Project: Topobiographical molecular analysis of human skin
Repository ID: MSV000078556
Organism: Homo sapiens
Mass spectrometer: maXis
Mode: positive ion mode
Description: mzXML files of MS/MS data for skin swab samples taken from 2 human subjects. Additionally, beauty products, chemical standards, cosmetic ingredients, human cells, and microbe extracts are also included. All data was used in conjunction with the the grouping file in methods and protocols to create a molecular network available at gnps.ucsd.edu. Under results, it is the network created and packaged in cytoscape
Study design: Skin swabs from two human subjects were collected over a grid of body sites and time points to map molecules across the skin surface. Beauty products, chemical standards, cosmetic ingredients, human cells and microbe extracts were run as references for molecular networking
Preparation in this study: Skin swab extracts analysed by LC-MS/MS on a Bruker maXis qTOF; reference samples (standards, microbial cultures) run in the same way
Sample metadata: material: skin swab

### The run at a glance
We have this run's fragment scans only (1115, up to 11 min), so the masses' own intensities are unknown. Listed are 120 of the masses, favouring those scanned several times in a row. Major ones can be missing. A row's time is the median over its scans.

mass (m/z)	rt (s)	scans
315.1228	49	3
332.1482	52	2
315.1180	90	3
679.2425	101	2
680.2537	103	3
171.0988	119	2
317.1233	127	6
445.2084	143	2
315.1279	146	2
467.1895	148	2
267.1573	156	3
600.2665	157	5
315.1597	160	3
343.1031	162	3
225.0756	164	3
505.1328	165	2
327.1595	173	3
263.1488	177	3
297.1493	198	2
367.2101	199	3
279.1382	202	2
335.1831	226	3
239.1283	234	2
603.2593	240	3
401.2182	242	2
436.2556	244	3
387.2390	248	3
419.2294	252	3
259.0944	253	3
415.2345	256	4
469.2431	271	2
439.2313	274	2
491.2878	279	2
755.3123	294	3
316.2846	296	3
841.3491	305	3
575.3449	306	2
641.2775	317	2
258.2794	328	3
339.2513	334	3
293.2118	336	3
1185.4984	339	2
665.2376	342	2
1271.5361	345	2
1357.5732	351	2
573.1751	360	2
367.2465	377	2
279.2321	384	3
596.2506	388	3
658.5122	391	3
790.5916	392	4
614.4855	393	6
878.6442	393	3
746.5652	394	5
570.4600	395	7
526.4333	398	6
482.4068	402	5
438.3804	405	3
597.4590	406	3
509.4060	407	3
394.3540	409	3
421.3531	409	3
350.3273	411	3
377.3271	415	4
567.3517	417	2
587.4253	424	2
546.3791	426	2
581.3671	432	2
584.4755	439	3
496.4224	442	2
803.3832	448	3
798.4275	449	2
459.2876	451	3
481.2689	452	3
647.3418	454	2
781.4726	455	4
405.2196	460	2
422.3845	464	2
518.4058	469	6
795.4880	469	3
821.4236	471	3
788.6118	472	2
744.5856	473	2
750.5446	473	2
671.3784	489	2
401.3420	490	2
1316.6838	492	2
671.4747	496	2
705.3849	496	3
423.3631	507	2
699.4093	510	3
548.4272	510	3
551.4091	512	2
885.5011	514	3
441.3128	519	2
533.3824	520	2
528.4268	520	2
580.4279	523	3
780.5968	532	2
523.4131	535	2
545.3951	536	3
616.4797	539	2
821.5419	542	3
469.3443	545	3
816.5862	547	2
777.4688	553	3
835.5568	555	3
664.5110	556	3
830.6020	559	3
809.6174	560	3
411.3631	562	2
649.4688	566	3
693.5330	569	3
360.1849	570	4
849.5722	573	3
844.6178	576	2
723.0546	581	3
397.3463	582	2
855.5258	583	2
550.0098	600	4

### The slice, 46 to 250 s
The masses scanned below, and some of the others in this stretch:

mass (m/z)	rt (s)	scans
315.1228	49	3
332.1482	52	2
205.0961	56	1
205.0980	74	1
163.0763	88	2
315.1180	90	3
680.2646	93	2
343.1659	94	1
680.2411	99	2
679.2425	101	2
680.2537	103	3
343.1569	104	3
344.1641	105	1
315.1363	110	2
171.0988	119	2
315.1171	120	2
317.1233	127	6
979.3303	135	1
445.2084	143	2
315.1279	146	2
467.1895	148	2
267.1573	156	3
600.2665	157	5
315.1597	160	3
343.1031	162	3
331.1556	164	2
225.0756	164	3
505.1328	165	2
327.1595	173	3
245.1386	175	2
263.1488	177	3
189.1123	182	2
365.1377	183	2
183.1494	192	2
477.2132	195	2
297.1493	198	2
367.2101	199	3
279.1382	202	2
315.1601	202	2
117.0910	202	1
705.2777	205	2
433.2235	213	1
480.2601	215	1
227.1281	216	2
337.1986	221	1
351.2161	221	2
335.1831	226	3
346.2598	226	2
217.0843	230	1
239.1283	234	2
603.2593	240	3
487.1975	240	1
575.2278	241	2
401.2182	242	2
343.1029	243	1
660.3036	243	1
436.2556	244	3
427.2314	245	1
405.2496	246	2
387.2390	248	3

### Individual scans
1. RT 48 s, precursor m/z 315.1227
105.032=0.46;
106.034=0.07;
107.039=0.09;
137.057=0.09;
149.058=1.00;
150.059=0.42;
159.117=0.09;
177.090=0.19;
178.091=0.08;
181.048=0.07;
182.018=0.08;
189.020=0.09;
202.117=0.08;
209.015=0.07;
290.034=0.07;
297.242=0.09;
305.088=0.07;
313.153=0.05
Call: Tentatively Diethylene glycol dibenzoate, O=C(OCCOCCOC(=O)c1ccccc1)c1ccccc1 (C18H18O5, [M+H]+). This scan alone may not settle the call.
Chance of each structure for C18H18O5 [M+H]+:
  Diethylene glycol dibenzoate, O=C(OCCOCCOC(=O)c1ccccc1)c1ccccc1 (69%)
  other (31%)
Peak formulas, by exact mass:
  m/z 105.032 C7H5O+
  m/z 137.057 C8H9O2+
  m/z 149.058 C9H9O2+
  m/z 159.117 C12H15+
  m/z 177.090 C11H13O2+
  m/z 181.048 C9H9O4+

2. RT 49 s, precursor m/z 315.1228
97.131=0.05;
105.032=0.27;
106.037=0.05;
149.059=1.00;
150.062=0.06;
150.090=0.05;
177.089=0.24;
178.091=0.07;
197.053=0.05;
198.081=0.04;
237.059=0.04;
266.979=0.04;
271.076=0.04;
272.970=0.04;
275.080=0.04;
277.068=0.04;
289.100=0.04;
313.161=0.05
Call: Likely Diethylene glycol dibenzoate, O=C(OCCOCCOC(=O)c1ccccc1)c1ccccc1 (C18H18O5, [M+H]+).
Chance of each structure for C18H18O5 [M+H]+:
  Diethylene glycol dibenzoate, O=C(OCCOCCOC(=O)c1ccccc1)c1ccccc1 (83%)
  other (17%)
Peak formulas, by exact mass:
  m/z 105.032 C7H5O+ benzoyl
  m/z 149.059 C9H9O2+ (piece *CCOC(=O)c1ccccc1)
  m/z 177.089 C11H13O2+

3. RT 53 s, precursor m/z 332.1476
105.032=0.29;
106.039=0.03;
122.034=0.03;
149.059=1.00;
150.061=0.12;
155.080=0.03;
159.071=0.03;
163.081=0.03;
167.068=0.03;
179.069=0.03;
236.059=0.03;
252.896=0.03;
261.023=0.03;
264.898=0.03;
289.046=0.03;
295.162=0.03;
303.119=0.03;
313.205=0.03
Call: Appears at about the same time as scan 2, and the two masses fit one molecule, C18H18O5, as [M+H]+ there and [M+NH4]+ here. Likely Diethylene glycol dibenzoate, O=C(OCCOCCOC(=O)c1ccccc1)c1ccccc1 (C18H18O5, [M+NH4]+). Likely class: Benzene and substituted derivatives. This scan alone may not settle the call.
Chance of each structure for C18H18O5 [M+NH4]+:
  Diethylene glycol dibenzoate, O=C(OCCOCCOC(=O)c1ccccc1)c1ccccc1 (83%)
  other (17%)
Peak formulas, by exact mass:
  m/z 105.032 C7H5O+ benzoyl
  m/z 149.059 C9H9O2+ (piece *CCOC(=O)c1ccccc1)

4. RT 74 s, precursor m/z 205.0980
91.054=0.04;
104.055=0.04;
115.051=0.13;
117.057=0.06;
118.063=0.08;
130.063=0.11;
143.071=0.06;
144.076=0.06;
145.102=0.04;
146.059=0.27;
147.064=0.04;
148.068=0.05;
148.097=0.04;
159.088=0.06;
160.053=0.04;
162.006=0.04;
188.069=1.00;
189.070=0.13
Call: Likely formula C11H12N2O2 ([M+H]+, ion C11H13N2O2+).
Chance of each structure for C11H12N2O2 [M+H]+:
  2-(1H-indol-3-ylmethylamino)acetic acid, O=C(O)CNCc1c[nH]c2ccccc12 (21%)
  Tryptophan, NC(Cc1c[nH]c2ccccc12)C(=O)O (17%)
  other (62%)
Peak formulas, by exact mass:
  m/z 91.054 C7H7+
  m/z 115.051 C4H7N2O2+ (C7H6 lost)
  m/z 118.063 C8H8N+ (C3H5NO2 lost)
  m/z 130.063 C9H8N+ (C2H5NO2 lost)
  m/z 146.059 C9H8NO+ (C2H5NO lost)
  m/z 188.069 C11H10NO2+ (NH3 lost)

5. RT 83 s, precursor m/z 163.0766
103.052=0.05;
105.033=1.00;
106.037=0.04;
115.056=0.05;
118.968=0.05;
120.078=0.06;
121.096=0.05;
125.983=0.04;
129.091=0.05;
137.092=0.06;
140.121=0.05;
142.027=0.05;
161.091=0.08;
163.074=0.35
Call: Best ion formula, uncertain: C10H11O2+. This scan alone may not settle the call.
Chance of each structure for C10H10O2 [M+H]+:
  Allyl benzoate, C=CCOC(=O)c1ccccc1 (11%)
  Benzoylacetone, CC(=O)CC(=O)c1ccccc1 (7%)
  1-(7-methoxycyclohepta-1,3,4,6-tetraen-1-yl)ethanone, COC1=CC=C=CC=C1C(C)=O (5%)
  1-hexa-1,3,5-triynoxybutan-2-ol, C#CC#CC#COCC(O)CC (5%)
  cyclopropyl benzoate, O=C(OC1CC1)c1ccccc1 (3%)
  other (69%)
Peak formulas, by exact mass:
  m/z 103.052 C8H7+ (C2H4O2 lost)
  m/z 105.033 C7H5O+ (C3H6O lost)
  m/z 163.074 C10H11O2+ (precursor)

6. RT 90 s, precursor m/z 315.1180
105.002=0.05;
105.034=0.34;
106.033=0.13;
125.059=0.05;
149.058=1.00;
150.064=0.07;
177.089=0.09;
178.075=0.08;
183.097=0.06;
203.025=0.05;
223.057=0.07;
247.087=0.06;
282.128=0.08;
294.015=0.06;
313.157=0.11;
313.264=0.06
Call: Likely Diethylene glycol dibenzoate, O=C(OCCOCCOC(=O)c1ccccc1)c1ccccc1 (C18H18O5, [M+H]+). Likely class: Benzene and substituted derivatives.
Chance of each structure for C18H18O5 [M+H]+:
  Diethylene glycol dibenzoate, O=C(OCCOCCOC(=O)c1ccccc1)c1ccccc1 (84%)
  other (16%)
Peak formulas, by exact mass:
  m/z 105.034 C7H5O+ benzoyl
  m/z 125.059 C7H9O2+
  m/z 149.058 C9H9O2+ (piece *CCOC(=O)c1ccccc1)
  m/z 177.089 C11H13O2+
  m/z 223.057 C11H11O5+ (C7H8 lost)

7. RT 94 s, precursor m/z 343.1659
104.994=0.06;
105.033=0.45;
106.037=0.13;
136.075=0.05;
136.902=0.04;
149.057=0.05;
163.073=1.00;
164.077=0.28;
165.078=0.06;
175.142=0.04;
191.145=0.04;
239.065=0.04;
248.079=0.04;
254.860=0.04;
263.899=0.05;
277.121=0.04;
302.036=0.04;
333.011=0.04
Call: Best ion formula, uncertain: C19H23N2O4+. This scan alone may not settle the call.
Peak formulas, by exact mass:
  m/z 105.033 C7H5O+
  m/z 136.075 C8H10NO+
  m/z 149.057 C9H9O2+
  m/z 163.073 C10H11O2+

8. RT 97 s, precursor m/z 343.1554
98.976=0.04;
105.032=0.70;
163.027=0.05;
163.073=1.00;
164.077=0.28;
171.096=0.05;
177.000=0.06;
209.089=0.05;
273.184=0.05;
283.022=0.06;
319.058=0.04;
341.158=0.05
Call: Tentatively Di(propylene glycol) dibenzoate, CC(COCC(C)OC(=O)c1ccccc1)OC(=O)c1ccccc1 (C20H22O5, [M+H]+). This scan alone may not settle the call.
Chance of each structure for C20H22O5 [M+H]+:
  Di(propylene glycol) dibenzoate, CC(COCC(C)OC(=O)c1ccccc1)OC(=O)c1ccccc1 (51%)
  2-(2-benzoyloxypropoxy)propyl benzoate, CC(COC(=O)c1ccccc1)OCC(C)OC(=O)c1ccccc1 (16%)
  3-(3-benzoyloxypropoxy)propyl benzoate, O=C(OCCCOCCCOC(=O)c1ccccc1)c1ccccc1 (5%)
  2-(1-benzoyloxypropan-2-yloxy)propyl benzoate, CC(COC(=O)c1ccccc1)OC(C)COC(=O)c1ccccc1 (5%)
  other (23%)
Peak formulas, by exact mass:
  m/z 105.032 C7H5O+
  m/z 163.073 C10H11O2+

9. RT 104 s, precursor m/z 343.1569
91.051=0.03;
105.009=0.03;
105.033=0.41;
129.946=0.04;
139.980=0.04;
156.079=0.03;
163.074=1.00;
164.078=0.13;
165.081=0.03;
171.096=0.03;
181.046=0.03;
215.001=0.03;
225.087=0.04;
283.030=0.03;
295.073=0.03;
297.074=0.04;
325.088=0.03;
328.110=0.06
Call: [M+H]+ of C20H22O5; a weak lead is Di(propylene glycol) dibenzoate, CC(COCC(C)OC(=O)c1ccccc1)OC(=O)c1ccccc1 or something close to it. This scan alone may not settle the call.
Chance of each structure for C20H22O5 [M+H]+:
  Di(propylene glycol) dibenzoate, CC(COCC(C)OC(=O)c1ccccc1)OC(=O)c1ccccc1 (47%)
  2-(2-benzoyloxypropoxy)propyl benzoate, CC(COC(=O)c1ccccc1)OCC(C)OC(=O)c1ccccc1 (16%)
  3-(3-benzoyloxypropoxy)propyl benzoate, O=C(OCCCOCCCOC(=O)c1ccccc1)c1ccccc1 (5%)
  2-(1-benzoyloxypropan-2-yloxy)propyl benzoate, CC(COC(=O)c1ccccc1)OC(C)COC(=O)c1ccccc1 (5%)
  other (27%)
Peak formulas, by exact mass:
  m/z 105.033 C7H5O+
  m/z 163.074 C10H11O2+

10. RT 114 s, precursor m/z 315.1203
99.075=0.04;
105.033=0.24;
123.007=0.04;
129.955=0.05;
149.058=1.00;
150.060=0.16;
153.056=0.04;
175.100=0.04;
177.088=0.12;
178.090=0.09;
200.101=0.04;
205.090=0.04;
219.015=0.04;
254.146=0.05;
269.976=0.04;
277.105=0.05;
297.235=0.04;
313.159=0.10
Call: Likely Diethylene glycol dibenzoate, O=C(OCCOCCOC(=O)c1ccccc1)c1ccccc1 (C18H18O5, [M+H]+). This scan alone may not settle the call.
Chance of each structure for C18H18O5 [M+H]+:
  Diethylene glycol dibenzoate, O=C(OCCOCCOC(=O)c1ccccc1)c1ccccc1 (79%)
  other (21%)
Peak formulas, by exact mass:
  m/z 105.033 C7H5O+ benzoyl
  m/z 149.058 C9H9O2+ (piece *CCOC(=O)c1ccccc1)
  m/z 177.088 C11H13O2+
  m/z 277.105 C15H17O5+ (C3H2 lost)

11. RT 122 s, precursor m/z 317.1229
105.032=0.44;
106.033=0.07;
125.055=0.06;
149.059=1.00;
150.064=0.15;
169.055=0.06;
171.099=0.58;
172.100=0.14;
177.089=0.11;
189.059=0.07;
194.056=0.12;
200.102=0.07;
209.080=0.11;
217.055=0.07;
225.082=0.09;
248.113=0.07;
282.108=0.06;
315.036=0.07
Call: Best ion formula, uncertain: C14H21O8+. This scan alone may not settle the call.
Peak formulas, by exact mass:
  m/z 105.032 C7H5O+
  m/z 149.059 C9H9O2+
  m/z 171.099 C9H15O3+
  m/z 177.089 C11H13O2+
  m/z 209.080 C11H13O4+

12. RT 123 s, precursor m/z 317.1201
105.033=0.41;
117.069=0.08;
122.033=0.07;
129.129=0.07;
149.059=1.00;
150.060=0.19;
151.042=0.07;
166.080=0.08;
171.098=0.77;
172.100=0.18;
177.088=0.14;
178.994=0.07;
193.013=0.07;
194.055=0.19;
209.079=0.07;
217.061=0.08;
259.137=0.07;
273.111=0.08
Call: Likely formula C14H20O8 ([M+H]+, ion C14H21O8+). This scan alone may not settle the call.
Peak formulas, by exact mass:
  m/z 105.033 C7H5O+
  m/z 117.069 C9H9+
  m/z 149.059 C9H9O2+
  m/z 177.088 C11H13O2+
  m/z 209.079 C11H13O4+

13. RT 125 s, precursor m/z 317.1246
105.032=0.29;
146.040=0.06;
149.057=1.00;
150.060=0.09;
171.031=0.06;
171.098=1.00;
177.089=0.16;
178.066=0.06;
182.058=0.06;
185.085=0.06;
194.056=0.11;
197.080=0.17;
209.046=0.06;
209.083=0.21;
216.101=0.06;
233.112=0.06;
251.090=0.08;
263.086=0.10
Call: Likely formula C14H20O8 ([M+H]+, ion C14H21O8+). This scan alone may not settle the call.
Peak formulas, by exact mass:
  m/z 105.032 C7H5O+
  m/z 149.057 C9H9O2+
  m/z 177.089 C11H13O2+
  m/z 197.080 C10H13O4+
  m/z 251.090 C13H15O5+

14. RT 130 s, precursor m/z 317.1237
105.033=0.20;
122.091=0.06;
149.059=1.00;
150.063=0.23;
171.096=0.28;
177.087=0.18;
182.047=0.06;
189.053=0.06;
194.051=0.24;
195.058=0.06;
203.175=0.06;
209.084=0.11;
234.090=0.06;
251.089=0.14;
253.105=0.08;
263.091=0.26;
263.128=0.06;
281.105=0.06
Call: Likely formula C14H20O8 ([M+H]+, ion C14H21O8+). This scan alone may not settle the call.
Peak formulas, by exact mass:
  m/z 105.033 C7H5O+
  m/z 149.059 C9H9O2+
  m/z 189.053 C11H9O3+
  m/z 251.089 C13H15O5+
  m/z 253.105 C13H17O5+ (CH2O2 + H2O lost)
  m/z 263.091 C14H15O5+ (3 H2O lost)

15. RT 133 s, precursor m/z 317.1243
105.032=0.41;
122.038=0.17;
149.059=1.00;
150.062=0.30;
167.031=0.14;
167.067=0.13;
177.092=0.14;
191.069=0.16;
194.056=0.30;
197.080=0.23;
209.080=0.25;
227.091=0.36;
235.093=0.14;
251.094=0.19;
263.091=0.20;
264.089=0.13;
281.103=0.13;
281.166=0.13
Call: Likely formula C14H20O8 ([M+H]+, ion C14H21O8+). This scan alone may not settle the call.
Peak formulas, by exact mass:
  m/z 105.032 C7H5O+
  m/z 149.059 C9H9O2+
  m/z 177.092 C11H13O2+
  m/z 191.069 C11H11O3+
  m/z 197.080 C10H13O4+
  m/z 209.080 C11H13O4+
  m/z 227.091 C11H15O5+ (C3H6O3 lost)
  m/z 235.093 C13H15O4+
  m/z 263.091 C14H15O5+ (3 H2O lost)
  m/z 281.103 C14H17O6+ (2 H2O lost)

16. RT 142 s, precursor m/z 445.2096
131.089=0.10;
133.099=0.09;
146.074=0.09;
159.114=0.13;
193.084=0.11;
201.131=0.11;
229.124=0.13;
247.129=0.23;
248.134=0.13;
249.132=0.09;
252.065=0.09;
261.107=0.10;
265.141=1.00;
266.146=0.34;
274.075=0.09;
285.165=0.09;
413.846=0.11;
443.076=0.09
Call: [M+H]+ of C21H32O10; a weak lead is dihydrophaseic acid 4-O-glucoside, CC(C=CC1(O)C2(C)COC1(C)CC(OC1OC(CO)C(O)C(O)C1O)C2)=CC(=O)O or something close to it.
Peak formulas, by exact mass:
  m/z 133.099 C10H13+
  m/z 193.084 C11H13O3+
  m/z 247.129 C15H19O3+
  m/z 249.132 C11H21O6+
  m/z 265.141 C15H21O4+
  m/z 285.165 C15H25O5+

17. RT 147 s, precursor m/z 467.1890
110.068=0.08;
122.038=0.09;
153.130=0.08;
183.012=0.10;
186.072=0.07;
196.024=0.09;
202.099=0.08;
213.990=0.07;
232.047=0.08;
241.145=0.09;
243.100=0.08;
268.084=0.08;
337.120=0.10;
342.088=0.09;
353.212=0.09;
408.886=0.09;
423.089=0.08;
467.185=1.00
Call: Best ion formula, uncertain: C21H32NaO10+. Another ion of the same compound would help confirm this.

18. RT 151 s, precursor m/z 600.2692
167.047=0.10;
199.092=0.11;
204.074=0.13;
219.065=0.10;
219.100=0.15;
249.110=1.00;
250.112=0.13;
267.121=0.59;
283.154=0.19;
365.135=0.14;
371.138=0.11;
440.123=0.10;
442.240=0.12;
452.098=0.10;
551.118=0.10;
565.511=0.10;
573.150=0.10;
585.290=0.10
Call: [M+NH4]+ of C28H38O13; probably Lyoniresinol 9'-glucoside, COc1cc(C2c3c(cc(OC)c(O)c3OC)CC(CO)C2COC2OC(CO)C(O)C(O)C2O)cc(OC)c1O or a near isomer. Likely class: Lignan glycosides.
Chance of each structure for C28H38O13 [M+NH4]+:
  Lyoniresinol 9'-glucoside, COc1cc(C2c3c(cc(OC)c(O)c3OC)CC(CO)C2COC2OC(CO)C(O)C(O)C2O)cc(OC)c1O (24%)
  COc1cc(C2c3c(cc(OC)c(OC)c3O)CC(CO)C2COC2OC(CO)C(O)C(O)C2O)cc(OC)c1O (4%)
  COc1cc(C2c3c(cc(OC)c(OC)c3O)CC(COC3OC(CO)C(O)C(O)C3O)C2CO)cc(O)c1OC (3%)
  Lyoniresinol 9-glucoside, COc1cc(C2c3c(cc(OC)c(O)c3OC)CC(COC3OC(CO)C(O)C(O)C3O)C2CO)cc(OC)c1O (3%)
  other (66%)
Peak formulas, by exact mass:
  m/z 167.047 C12H7O+
  m/z 219.065 C12H11O4+
  m/z 219.100 C13H15O3+
  m/z 249.110 C14H17O4+
  m/z 267.121 C14H19O5+
  m/z 283.154 C15H23O5+
  m/z 442.240 C22H36NO8+

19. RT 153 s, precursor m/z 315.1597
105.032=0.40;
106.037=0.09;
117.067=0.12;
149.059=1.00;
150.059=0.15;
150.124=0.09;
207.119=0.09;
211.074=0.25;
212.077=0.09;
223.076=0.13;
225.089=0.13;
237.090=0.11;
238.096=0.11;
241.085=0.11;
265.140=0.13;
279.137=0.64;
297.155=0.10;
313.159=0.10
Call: Best ion formula, uncertain: C19H23O4+.
Peak formulas, by exact mass:
  m/z 105.032 C7H5O+
  m/z 149.059 C9H9O2+
  m/z 211.074 C14H11O2+
  m/z 225.089 C15H13O2+ (C4H10O2 lost)
  m/z 237.090 C16H13O2+
  m/z 241.085 C15H13O3+ (C4H10O lost)
  m/z 265.140 C15H21O4+ (C4H2 lost)
  m/z 279.137 C19H19O2+ (2 H2O lost)

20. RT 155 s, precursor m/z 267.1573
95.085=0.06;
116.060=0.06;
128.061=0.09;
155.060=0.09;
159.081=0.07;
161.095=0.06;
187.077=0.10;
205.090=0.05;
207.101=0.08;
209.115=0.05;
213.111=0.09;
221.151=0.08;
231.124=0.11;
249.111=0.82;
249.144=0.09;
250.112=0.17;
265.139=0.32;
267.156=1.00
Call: Best ion formula, uncertain: C15H23O4+. This scan alone may not settle the call. Much of the strong signal is not assigned to this ion.

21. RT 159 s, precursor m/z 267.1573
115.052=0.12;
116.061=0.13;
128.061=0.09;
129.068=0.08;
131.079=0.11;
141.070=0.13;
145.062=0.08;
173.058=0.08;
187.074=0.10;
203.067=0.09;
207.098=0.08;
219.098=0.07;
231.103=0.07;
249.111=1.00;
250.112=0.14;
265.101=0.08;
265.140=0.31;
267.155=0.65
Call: Best ion formula, uncertain: C15H23O4+. This scan alone may not settle the call. Much of the strong signal is not assigned to this ion.

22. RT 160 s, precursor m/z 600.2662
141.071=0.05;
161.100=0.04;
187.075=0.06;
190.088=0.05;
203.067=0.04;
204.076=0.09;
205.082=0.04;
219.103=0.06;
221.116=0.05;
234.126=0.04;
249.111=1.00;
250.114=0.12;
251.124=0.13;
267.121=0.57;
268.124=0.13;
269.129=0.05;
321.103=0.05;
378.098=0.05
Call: [M+NH4]+ of C28H38O13; a weak lead is Lyoniresinol 9'-glucoside, COc1cc(C2c3c(cc(OC)c(O)c3OC)CC(CO)C2COC2OC(CO)C(O)C(O)C2O)cc(OC)c1O or something close to it. Likely class: Lignan glycosides.
Peak formulas, by exact mass:
  m/z 187.075 C12H11O2+
  m/z 221.116 C13H17O3+
  m/z 234.126 C17H16N+
  m/z 249.111 C14H17O4+
  m/z 251.124 C14H19O4+
  m/z 267.121 C14H19O5+
  m/z 378.098 C14H20NO11+

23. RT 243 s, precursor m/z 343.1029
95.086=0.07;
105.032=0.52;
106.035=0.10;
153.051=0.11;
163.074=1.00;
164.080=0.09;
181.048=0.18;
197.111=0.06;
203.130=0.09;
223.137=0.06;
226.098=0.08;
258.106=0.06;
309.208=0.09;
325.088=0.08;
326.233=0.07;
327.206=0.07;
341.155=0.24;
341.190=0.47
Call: Best ion formula, uncertain: C15H19O9+. Possibly formed in the source.
Peak formulas, by exact mass:
  m/z 95.086 C7H11+
  m/z 105.032 C7H5O+
  m/z 163.074 C10H11O2+
  m/z 181.048 C9H9O4+
  m/z 325.088 C15H17O8+ (H2O lost)

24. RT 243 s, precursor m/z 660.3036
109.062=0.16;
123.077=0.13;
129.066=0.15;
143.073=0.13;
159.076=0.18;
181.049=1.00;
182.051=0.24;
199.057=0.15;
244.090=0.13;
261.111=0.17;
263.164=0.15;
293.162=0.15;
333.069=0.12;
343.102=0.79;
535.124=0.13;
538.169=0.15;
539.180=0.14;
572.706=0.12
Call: Best ion formula, uncertain: C34H46NO12+. Another ion of the same compound would help confirm this.
Peak formulas, by exact mass:
  m/z 109.062 C7H9O+
  m/z 181.049 C9H9O4+
  m/z 199.057 C9H11O5+
  m/z 261.111 C15H17O4+
  m/z 263.164 C16H23O3+
  m/z 343.102 C15H19O9+

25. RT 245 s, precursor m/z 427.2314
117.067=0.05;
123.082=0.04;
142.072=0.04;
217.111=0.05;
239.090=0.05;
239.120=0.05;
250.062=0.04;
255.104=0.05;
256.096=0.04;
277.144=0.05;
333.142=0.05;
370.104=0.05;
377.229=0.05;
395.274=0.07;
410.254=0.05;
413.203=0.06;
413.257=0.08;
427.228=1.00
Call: Composition C20H36NaO8+; not identified further. Another ion of the same compound would help confirm this.

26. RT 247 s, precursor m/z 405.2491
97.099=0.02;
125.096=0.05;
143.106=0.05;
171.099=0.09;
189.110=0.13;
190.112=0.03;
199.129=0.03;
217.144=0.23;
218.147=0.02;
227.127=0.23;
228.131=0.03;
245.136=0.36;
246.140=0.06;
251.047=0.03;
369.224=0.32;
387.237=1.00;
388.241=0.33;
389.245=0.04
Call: Best ion formula, uncertain: C20H37O8+.
Peak formulas, by exact mass:
  m/z 125.096 C8H13O+
  m/z 143.106 C8H15O2+
  m/z 171.099 C9H15O3+
  m/z 189.110 C9H17O4+
  m/z 217.144 C11H21O4+
  m/z 227.127 C12H19O4+
  m/z 245.136 C12H21O5+
  m/z 369.224 C20H33O6+ (2 H2O lost)
  m/z 387.237 C20H35O7+ (H2O lost)

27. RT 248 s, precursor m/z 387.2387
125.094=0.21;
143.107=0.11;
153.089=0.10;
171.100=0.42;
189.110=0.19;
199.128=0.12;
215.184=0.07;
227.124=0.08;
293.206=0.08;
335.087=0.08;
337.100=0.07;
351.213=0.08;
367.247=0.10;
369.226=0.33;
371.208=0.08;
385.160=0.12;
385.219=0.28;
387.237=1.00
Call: Best ion formula, uncertain: C20H35O7+. Another ion of the same compound would help confirm this.
Peak formulas, by exact mass:
  m/z 125.094 C8H13O+
  m/z 143.107 C8H15O2+
  m/z 153.089 C9H13O2+
  m/z 171.100 C9H15O3+
  m/z 189.110 C9H17O4+
  m/z 293.206 C18H29O3+ (C2H6O4 lost)
  m/z 351.213 C20H31O5+ (2 H2O lost)
  m/z 369.226 C20H33O6+ (H2O lost)
  m/z 371.208 C19H31O7+ (CH4 lost)
  m/z 387.237 C20H35O7+ (precursor)

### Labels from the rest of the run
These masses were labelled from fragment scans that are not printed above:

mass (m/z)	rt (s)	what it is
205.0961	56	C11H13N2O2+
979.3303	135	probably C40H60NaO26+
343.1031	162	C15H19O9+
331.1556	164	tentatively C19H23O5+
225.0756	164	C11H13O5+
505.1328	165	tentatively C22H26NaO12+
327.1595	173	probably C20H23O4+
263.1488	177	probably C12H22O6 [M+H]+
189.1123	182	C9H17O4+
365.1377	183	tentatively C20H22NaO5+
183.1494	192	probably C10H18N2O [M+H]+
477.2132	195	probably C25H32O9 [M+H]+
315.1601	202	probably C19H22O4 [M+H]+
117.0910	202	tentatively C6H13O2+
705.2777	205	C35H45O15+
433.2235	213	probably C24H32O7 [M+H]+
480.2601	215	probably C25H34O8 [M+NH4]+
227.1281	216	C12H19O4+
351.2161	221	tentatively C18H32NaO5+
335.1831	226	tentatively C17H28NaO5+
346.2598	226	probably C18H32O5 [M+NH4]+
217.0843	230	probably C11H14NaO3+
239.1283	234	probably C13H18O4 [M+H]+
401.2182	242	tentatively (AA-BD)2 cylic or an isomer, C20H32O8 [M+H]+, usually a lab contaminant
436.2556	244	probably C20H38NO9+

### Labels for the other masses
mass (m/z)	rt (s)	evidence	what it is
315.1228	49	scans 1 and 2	likely Diethylene glycol dibenzoate, C18H18O5 [M+H]+, usually a lab contaminant
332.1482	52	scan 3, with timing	probably [M+NH4]+ of the molecule that gives 315.1228 (likely Diethylene glycol dibenzoate), usually a lab contaminant
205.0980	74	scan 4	probably C11H12N2O2 [M+H]+
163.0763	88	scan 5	tentatively C10H11O2+
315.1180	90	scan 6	likely Diethylene glycol dibenzoate, C18H18O5 [M+H]+, usually a lab contaminant
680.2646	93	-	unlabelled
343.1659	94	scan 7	tentatively C19H23N2O4+
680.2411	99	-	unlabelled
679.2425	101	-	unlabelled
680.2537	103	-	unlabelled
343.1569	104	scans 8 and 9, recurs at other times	tentatively Di(propylene glycol) dibenzoate, C20H22O5 [M+H]+, usually a lab contaminant (perhaps background, or a peak's tail)
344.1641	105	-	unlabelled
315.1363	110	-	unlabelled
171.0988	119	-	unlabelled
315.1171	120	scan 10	likely Diethylene glycol dibenzoate, C18H18O5 [M+H]+, usually a lab contaminant
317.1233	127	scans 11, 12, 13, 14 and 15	probably C14H20O8 [M+H]+
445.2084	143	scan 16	tentatively dihydrophaseic acid 4-O-glucoside or an isomer, C21H32O10 [M+H]+
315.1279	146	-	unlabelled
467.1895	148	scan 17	tentatively C21H32NaO10+
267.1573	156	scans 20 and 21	tentatively C15H23O4+ (the spectrum may be mixed)
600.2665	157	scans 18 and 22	likely Lyoniresinol 9'-glucoside or an isomer, C28H38O13 [M+NH4]+
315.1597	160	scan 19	tentatively C19H23O4+
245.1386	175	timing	probably [M+H-H2O]+ of the molecule that gives 263.1488 (C12H22O6)
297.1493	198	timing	probably [M+H-H2O]+ of the molecule that gives 315.1601 (C19H22O4)
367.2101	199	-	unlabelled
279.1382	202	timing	probably [M+H-2H2O]+ of the molecule that gives 315.1601 (C19H22O4)
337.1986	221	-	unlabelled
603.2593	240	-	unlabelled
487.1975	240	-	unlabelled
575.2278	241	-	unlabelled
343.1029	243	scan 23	tentatively C15H19O9+
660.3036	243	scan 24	tentatively C34H46NO12+
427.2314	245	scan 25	probably C20H36NaO8+
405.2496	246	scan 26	tentatively C20H37O8+
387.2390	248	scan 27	tentatively C20H35O7+

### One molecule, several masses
- At 49 s, 2 masses probably come from one molecule, likely Diethylene glycol dibenzoate (C18H18O5), usually a lab contaminant: 315.1228 [M+H]+ and 332.1482 [M+NH4]+.
- At 177 s, 2 masses probably come from one molecule, C12H22O6: 263.1488 [M+H]+ and 245.1386 [M+H-H2O]+.
- At 202 s, 3 masses probably come from one molecule, C19H22O4: 315.1601 [M+H]+, 297.1493 [M+H-H2O]+ and 279.1382 [M+H-2H2O]+.